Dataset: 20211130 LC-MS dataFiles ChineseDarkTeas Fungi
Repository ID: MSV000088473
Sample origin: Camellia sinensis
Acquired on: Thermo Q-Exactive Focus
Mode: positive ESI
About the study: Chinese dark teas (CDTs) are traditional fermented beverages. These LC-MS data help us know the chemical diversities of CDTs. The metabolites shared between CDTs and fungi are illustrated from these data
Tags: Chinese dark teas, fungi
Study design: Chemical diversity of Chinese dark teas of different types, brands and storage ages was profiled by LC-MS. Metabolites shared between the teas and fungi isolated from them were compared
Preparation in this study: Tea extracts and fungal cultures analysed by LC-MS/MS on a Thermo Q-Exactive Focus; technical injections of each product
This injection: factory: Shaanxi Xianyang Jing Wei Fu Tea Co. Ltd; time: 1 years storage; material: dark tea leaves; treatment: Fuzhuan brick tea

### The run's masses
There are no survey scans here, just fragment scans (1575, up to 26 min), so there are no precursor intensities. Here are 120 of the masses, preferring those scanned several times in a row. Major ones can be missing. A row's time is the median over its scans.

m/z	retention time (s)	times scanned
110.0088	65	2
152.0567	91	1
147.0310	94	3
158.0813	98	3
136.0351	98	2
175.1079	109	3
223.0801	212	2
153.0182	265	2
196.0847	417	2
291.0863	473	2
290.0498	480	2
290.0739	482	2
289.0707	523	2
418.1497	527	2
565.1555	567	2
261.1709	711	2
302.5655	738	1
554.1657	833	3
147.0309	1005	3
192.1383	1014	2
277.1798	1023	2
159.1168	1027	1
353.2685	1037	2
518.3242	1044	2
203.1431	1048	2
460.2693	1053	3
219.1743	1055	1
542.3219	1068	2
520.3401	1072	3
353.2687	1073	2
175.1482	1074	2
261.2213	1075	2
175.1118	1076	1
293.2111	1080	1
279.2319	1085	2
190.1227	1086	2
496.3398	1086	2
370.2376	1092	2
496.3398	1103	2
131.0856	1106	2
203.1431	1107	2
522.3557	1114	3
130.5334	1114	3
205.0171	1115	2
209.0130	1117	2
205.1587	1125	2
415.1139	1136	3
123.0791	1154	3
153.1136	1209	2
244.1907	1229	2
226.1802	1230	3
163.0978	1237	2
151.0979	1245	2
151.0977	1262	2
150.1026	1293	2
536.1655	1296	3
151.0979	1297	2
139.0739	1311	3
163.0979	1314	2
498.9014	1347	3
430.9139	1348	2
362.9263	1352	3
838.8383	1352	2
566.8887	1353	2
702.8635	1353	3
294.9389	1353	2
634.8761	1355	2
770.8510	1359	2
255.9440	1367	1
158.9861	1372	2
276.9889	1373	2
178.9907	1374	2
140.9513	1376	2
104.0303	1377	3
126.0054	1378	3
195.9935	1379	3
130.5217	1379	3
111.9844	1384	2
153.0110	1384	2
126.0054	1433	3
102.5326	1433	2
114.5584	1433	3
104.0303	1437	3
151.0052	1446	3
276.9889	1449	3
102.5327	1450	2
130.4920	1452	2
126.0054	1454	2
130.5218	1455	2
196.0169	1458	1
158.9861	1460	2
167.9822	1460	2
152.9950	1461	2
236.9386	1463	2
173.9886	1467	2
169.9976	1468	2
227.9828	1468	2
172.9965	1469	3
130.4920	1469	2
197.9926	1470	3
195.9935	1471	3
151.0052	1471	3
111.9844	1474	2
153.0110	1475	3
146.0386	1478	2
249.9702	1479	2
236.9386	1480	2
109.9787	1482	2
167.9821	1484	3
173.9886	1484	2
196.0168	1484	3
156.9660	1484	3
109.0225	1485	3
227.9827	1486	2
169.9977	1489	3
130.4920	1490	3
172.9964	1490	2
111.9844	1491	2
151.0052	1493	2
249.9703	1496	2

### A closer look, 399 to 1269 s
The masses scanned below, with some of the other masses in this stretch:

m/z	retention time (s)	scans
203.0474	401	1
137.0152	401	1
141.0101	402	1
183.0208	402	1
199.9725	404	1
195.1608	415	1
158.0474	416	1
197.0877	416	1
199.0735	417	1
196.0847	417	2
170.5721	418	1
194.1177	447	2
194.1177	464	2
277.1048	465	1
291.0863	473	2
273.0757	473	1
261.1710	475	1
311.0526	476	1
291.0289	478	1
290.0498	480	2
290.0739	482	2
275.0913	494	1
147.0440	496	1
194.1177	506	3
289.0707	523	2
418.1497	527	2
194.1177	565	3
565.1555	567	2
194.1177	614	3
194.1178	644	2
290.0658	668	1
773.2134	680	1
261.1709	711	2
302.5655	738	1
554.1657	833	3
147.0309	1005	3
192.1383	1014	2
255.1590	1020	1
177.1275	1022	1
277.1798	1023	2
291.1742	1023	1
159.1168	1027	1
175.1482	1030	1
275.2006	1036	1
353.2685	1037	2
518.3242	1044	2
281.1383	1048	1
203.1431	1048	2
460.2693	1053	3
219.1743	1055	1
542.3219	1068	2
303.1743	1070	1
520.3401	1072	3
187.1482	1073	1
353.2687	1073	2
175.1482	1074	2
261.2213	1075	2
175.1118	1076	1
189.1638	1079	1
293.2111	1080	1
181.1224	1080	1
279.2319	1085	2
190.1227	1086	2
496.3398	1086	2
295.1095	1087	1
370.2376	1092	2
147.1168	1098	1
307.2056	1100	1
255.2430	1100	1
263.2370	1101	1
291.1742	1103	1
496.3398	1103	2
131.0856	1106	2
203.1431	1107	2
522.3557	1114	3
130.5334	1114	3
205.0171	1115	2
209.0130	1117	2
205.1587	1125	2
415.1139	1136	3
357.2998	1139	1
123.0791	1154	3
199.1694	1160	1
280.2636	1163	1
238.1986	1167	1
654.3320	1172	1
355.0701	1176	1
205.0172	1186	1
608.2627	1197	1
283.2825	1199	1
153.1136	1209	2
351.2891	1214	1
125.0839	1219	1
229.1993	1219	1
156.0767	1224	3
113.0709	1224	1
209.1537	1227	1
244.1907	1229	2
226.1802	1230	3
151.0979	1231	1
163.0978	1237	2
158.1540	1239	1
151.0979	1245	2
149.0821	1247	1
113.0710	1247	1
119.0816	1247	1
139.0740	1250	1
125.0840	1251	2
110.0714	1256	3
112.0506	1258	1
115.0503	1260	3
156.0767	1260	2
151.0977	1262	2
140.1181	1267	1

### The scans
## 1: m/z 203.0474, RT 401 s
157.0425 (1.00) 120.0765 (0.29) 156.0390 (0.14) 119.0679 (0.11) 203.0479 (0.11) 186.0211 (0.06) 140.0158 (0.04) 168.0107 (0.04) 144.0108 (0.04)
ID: Reads as iron adduct ion (FeC6H15N2O2+). Estimated probability 0.87.

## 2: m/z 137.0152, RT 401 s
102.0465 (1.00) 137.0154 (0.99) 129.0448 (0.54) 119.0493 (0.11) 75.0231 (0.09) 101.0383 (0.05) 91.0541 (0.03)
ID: Tentative composition C8H6Cl+. Estimated probability 0.50.
Annotated peaks:
  137.0154 C8H6Cl+ precursor
  102.0465 C8H6+•
  101.0383 C8H5+ (HCl lost)

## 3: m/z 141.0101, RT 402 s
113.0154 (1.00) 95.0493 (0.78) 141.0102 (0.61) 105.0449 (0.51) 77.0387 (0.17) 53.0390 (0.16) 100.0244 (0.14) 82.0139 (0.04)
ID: Likely formula C7H5ClO ([M+H]+, ion C7H6ClO+).

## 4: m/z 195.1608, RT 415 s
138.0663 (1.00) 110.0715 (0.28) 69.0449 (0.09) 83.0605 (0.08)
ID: Small ions: 110.0715 C5H8N3+, 83.0605 C4H7N2+, 69.0449 C3H5N2+.

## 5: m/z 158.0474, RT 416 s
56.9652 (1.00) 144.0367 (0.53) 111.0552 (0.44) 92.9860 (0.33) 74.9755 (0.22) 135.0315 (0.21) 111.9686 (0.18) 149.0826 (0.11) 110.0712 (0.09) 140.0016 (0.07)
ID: Small ions: 110.0712 C5H8N3+.

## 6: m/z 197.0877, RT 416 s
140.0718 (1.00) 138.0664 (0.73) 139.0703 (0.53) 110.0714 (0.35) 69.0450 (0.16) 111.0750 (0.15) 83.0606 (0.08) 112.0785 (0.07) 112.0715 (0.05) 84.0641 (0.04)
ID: Small ions: 83.0606 C4H7N2+, 69.0450 C3H5N2+.

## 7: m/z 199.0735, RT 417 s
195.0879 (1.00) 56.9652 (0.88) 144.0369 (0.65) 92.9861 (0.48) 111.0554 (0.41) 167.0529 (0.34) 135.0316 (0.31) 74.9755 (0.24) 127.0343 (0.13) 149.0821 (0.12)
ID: Tentative composition C11H12NaO2+. This ion alone may not settle the call. Some main peaks are unassigned, so the spectrum may be mixed.

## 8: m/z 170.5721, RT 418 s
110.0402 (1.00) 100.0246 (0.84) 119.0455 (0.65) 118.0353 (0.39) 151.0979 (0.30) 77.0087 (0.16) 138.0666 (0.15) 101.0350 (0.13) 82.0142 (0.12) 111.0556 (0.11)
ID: No annotation.

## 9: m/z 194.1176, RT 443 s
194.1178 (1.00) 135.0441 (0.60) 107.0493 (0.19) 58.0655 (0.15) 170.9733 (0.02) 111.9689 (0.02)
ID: Likely formula C11H16NO2 ([M]+, ion C11H16NO2+). Estimated probability 0.88.
Annotated peaks:
  194.1178 C11H16NO2+ precursor
  135.0441 C8H7O2+ (C3H9N lost)
  107.0493 C7H7O+ (C4H9NO lost)
  58.0655 C3H8N+
Ranked candidates for C11H16NO2 [M]+:
  (4-carboxyphenyl)methyl-trimethylazanium, C[N+](C)(C)Cc1ccc(C(=O)O)cc1 52%
  (3-carboxyphenyl)methyl-trimethylazanium, C[N+](C)(C)Cc1cccc(C(=O)O)c1 6%
  other 42%

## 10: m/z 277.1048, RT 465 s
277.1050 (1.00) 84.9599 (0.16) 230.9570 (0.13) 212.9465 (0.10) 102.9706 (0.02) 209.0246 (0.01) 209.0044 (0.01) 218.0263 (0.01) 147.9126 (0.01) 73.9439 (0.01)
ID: Reads as inorganic or metal-containing ion. Estimated probability 0.80.

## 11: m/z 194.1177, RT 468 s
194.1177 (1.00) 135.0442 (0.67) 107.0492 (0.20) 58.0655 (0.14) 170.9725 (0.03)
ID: Likely formula C11H16NO2 ([M]+, ion C11H16NO2+). Estimated probability 0.87.
Annotated peaks:
  194.1177 C11H16NO2+ precursor
  135.0442 C8H7O2+ (C3H9N lost)
  107.0492 C7H7O+ (C4H9NO lost)
  58.0655 C3H8N+
Ranked candidates for C11H16NO2 [M]+:
  (4-carboxyphenyl)methyl-trimethylazanium, C[N+](C)(C)Cc1ccc(C(=O)O)cc1 52%
  (3-carboxyphenyl)methyl-trimethylazanium, C[N+](C)(C)Cc1cccc(C(=O)O)c1 6%
  other 42%

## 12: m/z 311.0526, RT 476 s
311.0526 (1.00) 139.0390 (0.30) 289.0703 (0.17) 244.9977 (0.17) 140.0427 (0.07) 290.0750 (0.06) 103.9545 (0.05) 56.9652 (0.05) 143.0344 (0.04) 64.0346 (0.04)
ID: Ion formula C15H12NaO6+; adduct and structure open. This ion alone may not settle the call.

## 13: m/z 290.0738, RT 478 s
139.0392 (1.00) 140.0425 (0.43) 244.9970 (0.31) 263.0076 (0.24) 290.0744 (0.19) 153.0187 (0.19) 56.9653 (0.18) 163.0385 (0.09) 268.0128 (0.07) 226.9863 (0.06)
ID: Likely formula C15H12O6 ([M+H]+, ion C15H13O6+). The selected precursor is its M+1 isotope peak. Estimated probability 0.93.

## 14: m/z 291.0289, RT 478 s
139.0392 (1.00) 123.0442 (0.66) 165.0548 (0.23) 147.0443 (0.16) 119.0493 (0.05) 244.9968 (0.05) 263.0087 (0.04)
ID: Small ions: 139.0392 C7H7O3+, 123.0442 C7H7O2+.

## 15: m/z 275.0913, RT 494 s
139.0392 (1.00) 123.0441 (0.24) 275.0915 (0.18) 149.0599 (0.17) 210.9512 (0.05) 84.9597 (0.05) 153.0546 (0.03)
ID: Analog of Loureirin D (COc1cc(O)cc(O)c1CCC(=O)c1ccc(O)cc1); mass difference -14.0157, -CH2. That gives C15H14O5 ([M+H]+). Most simply one CH2 fewer (demethylated form or lower homolog), position undetermined. The formula is firmer than the structure.
Annotated peaks:
  275.0915 C15H15O5+ precursor
  153.0546 C8H9O3+
  149.0599 C9H9O2+
  139.0392 C7H7O3+
  123.0441 C7H7O2+

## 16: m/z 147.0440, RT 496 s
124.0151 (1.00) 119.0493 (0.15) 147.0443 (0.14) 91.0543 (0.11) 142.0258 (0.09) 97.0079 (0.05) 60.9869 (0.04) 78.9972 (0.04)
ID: Ion formula C9H7O2+; adduct and structure open. Some main peaks are unassigned, so the spectrum may be mixed.

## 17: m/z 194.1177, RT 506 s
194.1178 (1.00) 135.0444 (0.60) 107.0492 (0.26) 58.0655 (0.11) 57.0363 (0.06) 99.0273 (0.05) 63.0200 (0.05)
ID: Likely formula C11H16NO2 ([M]+, ion C11H16NO2+). Estimated probability 0.86.
Annotated peaks:
  194.1178 C11H16NO2+ precursor
  135.0444 C8H7O2+ (C3H9N lost)
  107.0492 C7H7O+ (C4H9NO lost)
  58.0655 C3H8N+
Ranked candidates for C11H16NO2 [M]+:
  (4-carboxyphenyl)methyl-trimethylazanium, C[N+](C)(C)Cc1ccc(C(=O)O)cc1 51%
  (3-carboxyphenyl)methyl-trimethylazanium, C[N+](C)(C)Cc1cccc(C(=O)O)c1 6%
  other 43%

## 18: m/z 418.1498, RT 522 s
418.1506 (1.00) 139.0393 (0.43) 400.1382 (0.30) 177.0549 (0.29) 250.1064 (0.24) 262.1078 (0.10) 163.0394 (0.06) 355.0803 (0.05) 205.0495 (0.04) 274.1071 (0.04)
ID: [M+H]+ of C21H23NO8; probably CCN1C(=O)CCC1c1c(O)cc(O)c2c1OC(c1cc(O)c(O)c(O)c1)C(O)C2 or a near isomer. Estimated probability 0.87. Class: Flavonoids.
Annotated peaks:
  418.1506 C21H24NO8+ precursor
  274.1071 C15H16NO4+
  262.1078 C14H16NO4+
  205.0495 C11H9O4+
  177.0549 C10H9O3+
  163.0394 C9H7O3+
  139.0393 C7H7O3+
Ranked candidates for C21H23NO8 [M+H]+:
  CCN1C(=O)CCC1c1c(O)cc(O)c2c1OC(c1cc(O)c(O)c(O)c1)C(O)C2 36%
  other 64%

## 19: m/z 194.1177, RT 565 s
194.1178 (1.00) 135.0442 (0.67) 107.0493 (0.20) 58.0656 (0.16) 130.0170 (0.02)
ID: Likely formula C11H16NO2 ([M]+, ion C11H16NO2+). Estimated probability 0.87.
Annotated peaks:
  194.1178 C11H16NO2+ precursor
  135.0442 C8H7O2+ (C3H9N lost)
  107.0493 C7H7O+ (C4H9NO lost)
  58.0656 C3H8N+
Ranked candidates for C11H16NO2 [M]+:
  (4-carboxyphenyl)methyl-trimethylazanium, C[N+](C)(C)Cc1ccc(C(=O)O)cc1 52%
  (3-carboxyphenyl)methyl-trimethylazanium, C[N+](C)(C)Cc1cccc(C(=O)O)c1 6%
  other 42%

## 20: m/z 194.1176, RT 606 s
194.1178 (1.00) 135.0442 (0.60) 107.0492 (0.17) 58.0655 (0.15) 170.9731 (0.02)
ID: Likely formula C11H16NO2 ([M]+, ion C11H16NO2+). Estimated probability 0.87.
Annotated peaks:
  194.1178 C11H16NO2+ precursor
  135.0442 C8H7O2+ (C3H9N lost)
  107.0492 C7H7O+ (C4H9NO lost)
  58.0655 C3H8N+
Ranked candidates for C11H16NO2 [M]+:
  (4-carboxyphenyl)methyl-trimethylazanium, C[N+](C)(C)Cc1ccc(C(=O)O)cc1 52%
  (3-carboxyphenyl)methyl-trimethylazanium, C[N+](C)(C)Cc1cccc(C(=O)O)c1 6%
  other 42%

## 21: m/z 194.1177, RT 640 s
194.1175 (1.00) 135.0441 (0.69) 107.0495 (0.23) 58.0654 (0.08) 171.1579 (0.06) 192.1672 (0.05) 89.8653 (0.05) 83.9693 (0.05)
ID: Likely formula C11H16NO2 ([M]+, ion C11H16NO2+). Estimated probability 0.85.
Annotated peaks:
  194.1175 C11H16NO2+ precursor
  135.0441 C8H7O2+ (C3H9N lost)
  107.0495 C7H7O+ (C4H9NO lost)
  58.0654 C3H8N+
Ranked candidates for C11H16NO2 [M]+:
  (4-carboxyphenyl)methyl-trimethylazanium, C[N+](C)(C)Cc1ccc(C(=O)O)cc1 51%
  (3-carboxyphenyl)methyl-trimethylazanium, C[N+](C)(C)Cc1cccc(C(=O)O)c1 6%
  other 43%

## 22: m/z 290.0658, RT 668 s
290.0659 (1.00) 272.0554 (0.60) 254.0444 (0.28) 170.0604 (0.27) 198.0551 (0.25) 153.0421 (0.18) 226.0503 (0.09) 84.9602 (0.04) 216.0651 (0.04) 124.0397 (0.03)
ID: Tentatively 5-(3-carboxy-4-hydroxyanilino)-2-hydroxybenzoic acid, O=C(O)c1cc(Nc2ccc(O)c(C(=O)O)c2)ccc1O (C14H11NO6, [M+H]+). Estimated probability 0.53. Class: Benzene and substituted derivatives.
Annotated peaks:
  290.0659 C14H12NO6+ precursor
  272.0554 C14H10NO5+ (H2O lost)
  254.0444 C14H8NO4+ (2 H2O lost)
  226.0503 C13H8NO3+ (CH2O2 + H2O lost)
  216.0651 C12H10NO3+ (C2H2O3 lost)
  198.0551 C12H8NO2+ (C2H4O4 lost)
  170.0604 C11H8NO+
  153.0421 C7H7NO3+•
  124.0397 C6H6NO2+
Ranked candidates for C14H11NO6 [M+H]+:
  5-(3-carboxy-4-hydroxyanilino)-2-hydroxybenzoic acid, O=C(O)c1cc(Nc2ccc(O)c(C(=O)O)c2)ccc1O 53%
  3-(5-carboxy-2-hydroxyanilino)-4-hydroxybenzoic acid, O=C(O)c1ccc(O)c(Nc2cc(C(=O)O)ccc2O)c1 11%
  O=C(O)c1cccc(O)c1Nc1c(O)cccc1C(=O)O (in silico) 3%
  other 33%

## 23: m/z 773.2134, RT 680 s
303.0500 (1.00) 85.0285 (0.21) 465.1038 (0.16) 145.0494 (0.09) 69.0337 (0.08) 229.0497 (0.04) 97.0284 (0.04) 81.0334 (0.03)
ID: Likely formula C33H40O21 ([M+H]+, ion C33H41O21+). Estimated probability 0.97. Class: Flavonoids.
Annotated peaks:
  465.1038 C21H21O12+
  303.0500 C15H11O7+
  145.0494 C6H9O4+
  85.0285 C4H5O2+
  69.0337 C4H5O+
Ranked candidates for C33H40O21 [M+H]+:
  CC1OC(OC2C(Oc3c(-c4ccc(O)c(O)c4)oc4cc(OC5OC(CO)C(O)C(O)C5O)cc(O)c4c3=O)OC(CO)C(O)C2O)C(O)C(O)C1O 8%
  CC1OC(OCC2OC(Oc3c(-c4ccc(O)cc4)oc4cc(O)c(OC5OC(CO)C(O)C(O)C5O)c(O)c4c3=O)C(O)C(O)C2O)C(O)C(O)C1O 4%
  CC1OC(OCC2OC(Oc3cc(O)c4c(=O)c(OC5OC(CO)C(O)C(O)C5O)c(-c5ccc(O)c(O)c5)oc4c3)C(O)C(O)C2O)C(O)C(O)C1O 3%
  other 85%

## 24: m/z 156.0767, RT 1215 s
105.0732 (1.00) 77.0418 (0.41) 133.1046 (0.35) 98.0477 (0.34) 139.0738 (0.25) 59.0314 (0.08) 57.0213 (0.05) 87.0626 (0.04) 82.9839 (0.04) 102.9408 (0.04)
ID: Tentative composition C6H10N3O2+. This scan alone may not settle the call. Some main peaks are unassigned, so the spectrum may be mixed.

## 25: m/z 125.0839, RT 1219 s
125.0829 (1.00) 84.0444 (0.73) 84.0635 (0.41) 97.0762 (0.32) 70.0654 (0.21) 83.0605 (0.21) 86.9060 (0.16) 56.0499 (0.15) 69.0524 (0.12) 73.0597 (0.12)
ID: Small ions: 97.0762 C5H9N2+, 84.0444 C4H6NO+, 83.0605 C4H7N2+, 70.0654 C4H8N+, 56.0499 C3H6N+.

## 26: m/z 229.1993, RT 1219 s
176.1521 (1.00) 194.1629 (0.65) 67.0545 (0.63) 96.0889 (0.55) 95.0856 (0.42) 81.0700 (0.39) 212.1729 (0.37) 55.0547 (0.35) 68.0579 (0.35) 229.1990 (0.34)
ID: Mass differences fit NH3 to 212.1729, H2O + NH3 to 194.1629. Small ions: 55.0547 C4H7+.

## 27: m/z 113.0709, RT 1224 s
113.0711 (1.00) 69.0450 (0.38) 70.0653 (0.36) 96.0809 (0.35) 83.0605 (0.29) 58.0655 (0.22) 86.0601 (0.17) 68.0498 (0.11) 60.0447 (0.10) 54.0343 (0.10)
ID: Likely formula C5H8N2O ([M+H]+, ion C5H9N2O+). Estimated probability 0.83.
Annotated peaks:
  113.0711 C5H9N2O+ precursor
  86.0601 C4H8NO+ (HCN lost)
  83.0605 C4H7N2+ (CH2O lost)
  70.0653 C4H8N+ (HNCO lost)
  69.0450 C3H5N2+ (C2H4O lost)
  68.0498 C4H6N+ (CH3NO lost)
  60.0447 C2H6NO+ (C3H3N lost)
  58.0655 C3H8N+ (C2HNO lost)
  54.0343 C3H4N+ (C2H5NO lost)

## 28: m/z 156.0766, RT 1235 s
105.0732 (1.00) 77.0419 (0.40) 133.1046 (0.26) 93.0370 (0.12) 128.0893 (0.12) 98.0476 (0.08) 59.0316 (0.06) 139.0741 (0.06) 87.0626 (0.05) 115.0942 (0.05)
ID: Tentative composition C6H10N3O2+. This scan alone may not settle the call. Some main peaks are unassigned, so the spectrum may be mixed.

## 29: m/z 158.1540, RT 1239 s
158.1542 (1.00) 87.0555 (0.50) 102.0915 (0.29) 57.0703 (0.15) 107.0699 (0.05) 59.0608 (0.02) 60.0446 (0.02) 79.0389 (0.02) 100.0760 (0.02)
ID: Likely formula C9H19NO ([M+H]+, ion C9H20NO+).

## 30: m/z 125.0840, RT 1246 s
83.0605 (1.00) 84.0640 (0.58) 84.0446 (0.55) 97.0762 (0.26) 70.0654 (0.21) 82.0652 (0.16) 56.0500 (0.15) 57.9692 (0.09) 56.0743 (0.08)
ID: Small ions: 97.0762 C5H9N2+, 84.0446 C4H6NO+, 83.0605 C4H7N2+, 82.0652 C5H8N+, 70.0654 C4H8N+, 56.0500 C3H6N+.

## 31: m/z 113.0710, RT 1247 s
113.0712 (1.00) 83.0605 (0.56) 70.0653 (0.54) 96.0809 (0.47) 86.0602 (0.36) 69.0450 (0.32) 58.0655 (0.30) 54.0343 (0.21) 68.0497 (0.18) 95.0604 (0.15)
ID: Likely formula C5H8N2O ([M+H]+, ion C5H9N2O+). Estimated probability 0.83.
Annotated peaks:
  113.0712 C5H9N2O+ precursor
  95.0604 C5H7N2+ (H2O lost)
  86.0602 C4H8NO+ (HCN lost)
  83.0605 C4H7N2+ (CH2O lost)
  70.0653 C4H8N+ (HNCO lost)
  69.0450 C3H5N2+ (C2H4O lost)
  68.0497 C4H6N+ (CH3NO lost)
  58.0655 C3H8N+ (C2HNO lost)
  54.0343 C3H4N+ (C2H5NO lost)

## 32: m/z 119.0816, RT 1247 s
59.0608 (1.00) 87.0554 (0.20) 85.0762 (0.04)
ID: Tentative composition C4H11N2O2+. Estimated probability 0.83.
Annotated peaks:
  87.0554 C3H7N2O+ (CH4O lost)
  59.0608 C2H7N2+ (C2H4O2 lost)

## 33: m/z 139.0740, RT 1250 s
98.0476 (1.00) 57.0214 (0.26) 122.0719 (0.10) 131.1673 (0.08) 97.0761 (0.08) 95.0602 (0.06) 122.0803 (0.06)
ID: Small ions: 122.0719 C6H8N3+, 97.0761 C5H9N2+, 95.0602 C5H7N2+.

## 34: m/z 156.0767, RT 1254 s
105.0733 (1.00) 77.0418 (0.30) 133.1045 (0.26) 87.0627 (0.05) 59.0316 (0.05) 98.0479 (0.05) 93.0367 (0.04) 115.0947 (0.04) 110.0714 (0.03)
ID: Tentative composition C6H10N3O2+. This scan alone may not settle the call. Some main peaks are unassigned, so the spectrum may be mixed.

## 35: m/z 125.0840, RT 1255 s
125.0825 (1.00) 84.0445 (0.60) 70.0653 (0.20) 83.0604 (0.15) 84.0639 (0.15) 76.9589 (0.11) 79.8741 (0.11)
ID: Small ions: 84.0445 C4H6NO+, 83.0604 C4H7N2+, 70.0653 C4H8N+.

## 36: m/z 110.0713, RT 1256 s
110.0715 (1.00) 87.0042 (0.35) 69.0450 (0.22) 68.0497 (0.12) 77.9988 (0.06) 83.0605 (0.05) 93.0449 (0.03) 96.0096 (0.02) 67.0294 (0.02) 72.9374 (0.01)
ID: Tentative composition C5H8N3+.

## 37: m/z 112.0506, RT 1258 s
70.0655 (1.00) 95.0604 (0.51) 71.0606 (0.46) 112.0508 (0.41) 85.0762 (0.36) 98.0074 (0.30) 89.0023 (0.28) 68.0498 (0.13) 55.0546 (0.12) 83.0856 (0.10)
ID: Tentative composition C4H6N3O+.

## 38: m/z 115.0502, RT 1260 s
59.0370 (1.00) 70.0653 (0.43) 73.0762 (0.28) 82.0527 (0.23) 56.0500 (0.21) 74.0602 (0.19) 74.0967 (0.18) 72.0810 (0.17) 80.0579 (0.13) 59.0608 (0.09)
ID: Tentative composition C4H7N2O2+.

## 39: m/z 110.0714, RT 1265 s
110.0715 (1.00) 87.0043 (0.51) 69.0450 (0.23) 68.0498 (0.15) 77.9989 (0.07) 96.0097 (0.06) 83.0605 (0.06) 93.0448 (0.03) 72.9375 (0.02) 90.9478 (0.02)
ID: Tentative composition C5H8N3+.

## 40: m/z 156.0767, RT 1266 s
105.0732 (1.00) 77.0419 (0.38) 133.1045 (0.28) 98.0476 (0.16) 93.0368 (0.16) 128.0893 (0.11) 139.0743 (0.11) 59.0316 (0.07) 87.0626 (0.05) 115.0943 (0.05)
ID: Tentative composition C6H10N3O2+. This scan alone may not settle the call. Some main peaks are unassigned, so the spectrum may be mixed.

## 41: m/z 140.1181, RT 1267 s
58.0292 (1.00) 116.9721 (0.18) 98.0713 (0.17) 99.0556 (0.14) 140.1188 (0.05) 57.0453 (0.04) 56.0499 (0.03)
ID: Tentative composition C7H14N3+. This spectrum alone may not be enough to confirm it. Some main peaks are unassigned, so the spectrum may be mixed.

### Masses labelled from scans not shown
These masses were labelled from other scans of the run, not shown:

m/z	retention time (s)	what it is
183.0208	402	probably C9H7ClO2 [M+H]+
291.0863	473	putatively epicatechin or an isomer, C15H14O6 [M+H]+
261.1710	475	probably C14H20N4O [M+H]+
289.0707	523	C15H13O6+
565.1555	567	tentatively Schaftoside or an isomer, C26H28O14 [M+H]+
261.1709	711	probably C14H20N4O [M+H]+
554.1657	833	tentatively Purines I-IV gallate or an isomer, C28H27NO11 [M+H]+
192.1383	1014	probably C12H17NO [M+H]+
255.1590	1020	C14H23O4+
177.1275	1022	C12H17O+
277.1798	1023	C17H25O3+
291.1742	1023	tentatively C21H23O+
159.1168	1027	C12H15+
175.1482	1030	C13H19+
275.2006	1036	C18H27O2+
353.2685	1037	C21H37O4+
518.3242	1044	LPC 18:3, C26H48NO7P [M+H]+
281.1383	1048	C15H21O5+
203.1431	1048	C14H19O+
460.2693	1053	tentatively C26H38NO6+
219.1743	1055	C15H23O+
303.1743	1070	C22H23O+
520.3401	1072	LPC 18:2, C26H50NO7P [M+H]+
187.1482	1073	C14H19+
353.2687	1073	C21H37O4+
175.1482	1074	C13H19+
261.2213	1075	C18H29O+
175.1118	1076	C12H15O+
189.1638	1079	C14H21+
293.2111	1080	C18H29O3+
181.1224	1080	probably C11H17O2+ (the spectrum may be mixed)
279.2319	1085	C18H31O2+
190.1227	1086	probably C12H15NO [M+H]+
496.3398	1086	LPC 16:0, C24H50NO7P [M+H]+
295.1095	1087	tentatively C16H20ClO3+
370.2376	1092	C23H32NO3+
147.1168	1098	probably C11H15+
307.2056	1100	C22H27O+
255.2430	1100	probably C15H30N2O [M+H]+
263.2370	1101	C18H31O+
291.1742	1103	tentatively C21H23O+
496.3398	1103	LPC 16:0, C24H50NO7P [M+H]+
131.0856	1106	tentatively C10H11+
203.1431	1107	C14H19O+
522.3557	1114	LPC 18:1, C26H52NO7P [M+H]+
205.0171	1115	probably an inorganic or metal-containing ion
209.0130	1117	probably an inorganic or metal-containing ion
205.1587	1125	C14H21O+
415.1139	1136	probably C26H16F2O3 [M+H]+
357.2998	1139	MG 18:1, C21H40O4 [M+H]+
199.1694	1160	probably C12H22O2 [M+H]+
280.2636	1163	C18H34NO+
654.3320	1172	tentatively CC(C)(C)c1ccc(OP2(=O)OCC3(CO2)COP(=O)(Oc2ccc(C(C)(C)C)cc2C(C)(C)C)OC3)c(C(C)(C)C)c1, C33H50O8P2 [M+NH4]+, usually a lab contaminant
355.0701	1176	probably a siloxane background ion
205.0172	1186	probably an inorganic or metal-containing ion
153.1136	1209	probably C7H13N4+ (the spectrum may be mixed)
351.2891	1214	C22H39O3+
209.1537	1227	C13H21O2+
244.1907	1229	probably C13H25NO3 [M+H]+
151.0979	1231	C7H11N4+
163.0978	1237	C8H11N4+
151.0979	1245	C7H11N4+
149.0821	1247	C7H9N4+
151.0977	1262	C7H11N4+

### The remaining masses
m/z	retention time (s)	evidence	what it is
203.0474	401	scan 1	probably an iron adduct ion
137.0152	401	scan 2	tentatively C8H6Cl+
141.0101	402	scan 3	probably C7H5ClO [M+H]+
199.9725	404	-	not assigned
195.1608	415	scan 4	not assigned
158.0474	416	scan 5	not assigned
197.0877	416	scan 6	not assigned
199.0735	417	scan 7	tentatively C11H12NaO2+ (the spectrum may be mixed)
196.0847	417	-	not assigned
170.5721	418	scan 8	not assigned
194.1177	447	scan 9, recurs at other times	probably C11H16NO2 [M]+ (perhaps background, or a peak's tail)
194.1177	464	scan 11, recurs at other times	probably C11H16NO2 [M]+ (perhaps background, or a peak's tail)
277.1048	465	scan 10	probably an inorganic or metal-containing ion
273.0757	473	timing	probably [M+H-H2O]+ of the molecule that gives 291.0863 (putatively epicatechin or an isomer)
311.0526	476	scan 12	probably C15H12NaO6+
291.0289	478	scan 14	not assigned
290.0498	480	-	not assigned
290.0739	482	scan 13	perhaps an isotope peak of C15H13O6+
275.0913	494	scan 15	probably C15H14O5 [M+H]+
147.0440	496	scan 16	probably C9H7O2+ (the spectrum may be mixed)
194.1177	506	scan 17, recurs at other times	probably C11H16NO2 [M]+ (perhaps background, or a peak's tail)
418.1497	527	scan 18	likely CCN1C(=O)CCC1c1c(O)cc(O)c2c1OC(c1cc(O)c(O)c(O)c1)C(O)C2 or an isomer, C21H23NO8 [M+H]+
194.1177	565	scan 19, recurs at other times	probably C11H16NO2 [M]+ (perhaps background, or a peak's tail)
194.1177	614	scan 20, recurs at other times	probably C11H16NO2 [M]+ (perhaps background, or a peak's tail)
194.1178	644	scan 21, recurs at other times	probably C11H16NO2 [M]+ (perhaps background, or a peak's tail)
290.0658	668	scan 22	tentatively 5-(3-carboxy-4-hydroxyanilino)-2-hydroxybenzoic acid, C14H11NO6 [M+H]+
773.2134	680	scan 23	probably C33H40O21 [M+H]+
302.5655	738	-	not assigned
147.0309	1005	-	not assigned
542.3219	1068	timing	probably [M+Na]+ of the molecule that gives 520.3401 (LPC 18:2)
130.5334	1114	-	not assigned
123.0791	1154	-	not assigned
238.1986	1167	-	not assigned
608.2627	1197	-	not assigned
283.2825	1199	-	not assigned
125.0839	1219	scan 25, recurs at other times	not assigned (perhaps background, or a peak's tail)
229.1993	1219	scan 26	not assigned
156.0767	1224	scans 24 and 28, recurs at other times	tentatively C6H10N3O2+ (the spectrum may be mixed) (perhaps background, or a peak's tail)
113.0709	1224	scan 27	probably C5H8N2O [M+H]+
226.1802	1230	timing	probably [M+H-H2O]+ of the molecule that gives 244.1907 (C13H25NO3)
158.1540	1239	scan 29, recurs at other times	probably C9H19NO [M+H]+ (perhaps background, or a peak's tail)
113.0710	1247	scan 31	probably C5H8N2O [M+H]+
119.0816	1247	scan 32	tentatively C4H11N2O2+
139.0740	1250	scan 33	not assigned
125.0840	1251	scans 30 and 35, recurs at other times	not assigned (perhaps background, or a peak's tail)
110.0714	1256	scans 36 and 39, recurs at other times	tentatively C5H8N3+ (perhaps background, or a peak's tail)
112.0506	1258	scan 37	tentatively C4H6N3O+
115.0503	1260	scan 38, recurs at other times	tentatively C4H7N2O2+ (perhaps background, or a peak's tail)
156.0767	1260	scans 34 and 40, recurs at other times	tentatively C6H10N3O2+ (the spectrum may be mixed) (perhaps background, or a peak's tail)
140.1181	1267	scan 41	tentatively C7H14N3+ (the spectrum may be mixed)

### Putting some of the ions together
- At 473 s, 2 masses probably come from one molecule, putatively epicatechin or an isomer (C15H14O6): 291.0863 [M+H]+ and 273.0757 [M+H-H2O]+.
- At 1072 s, 2 masses probably come from one molecule, LPC 18:2 (C26H50NO7P): 520.3401 [M+H]+ and 542.3219 [M+Na]+.
- At 1229 s, 2 masses probably come from one molecule, C13H25NO3: 244.1907 [M+H]+ and 226.1802 [M+H-H2O]+.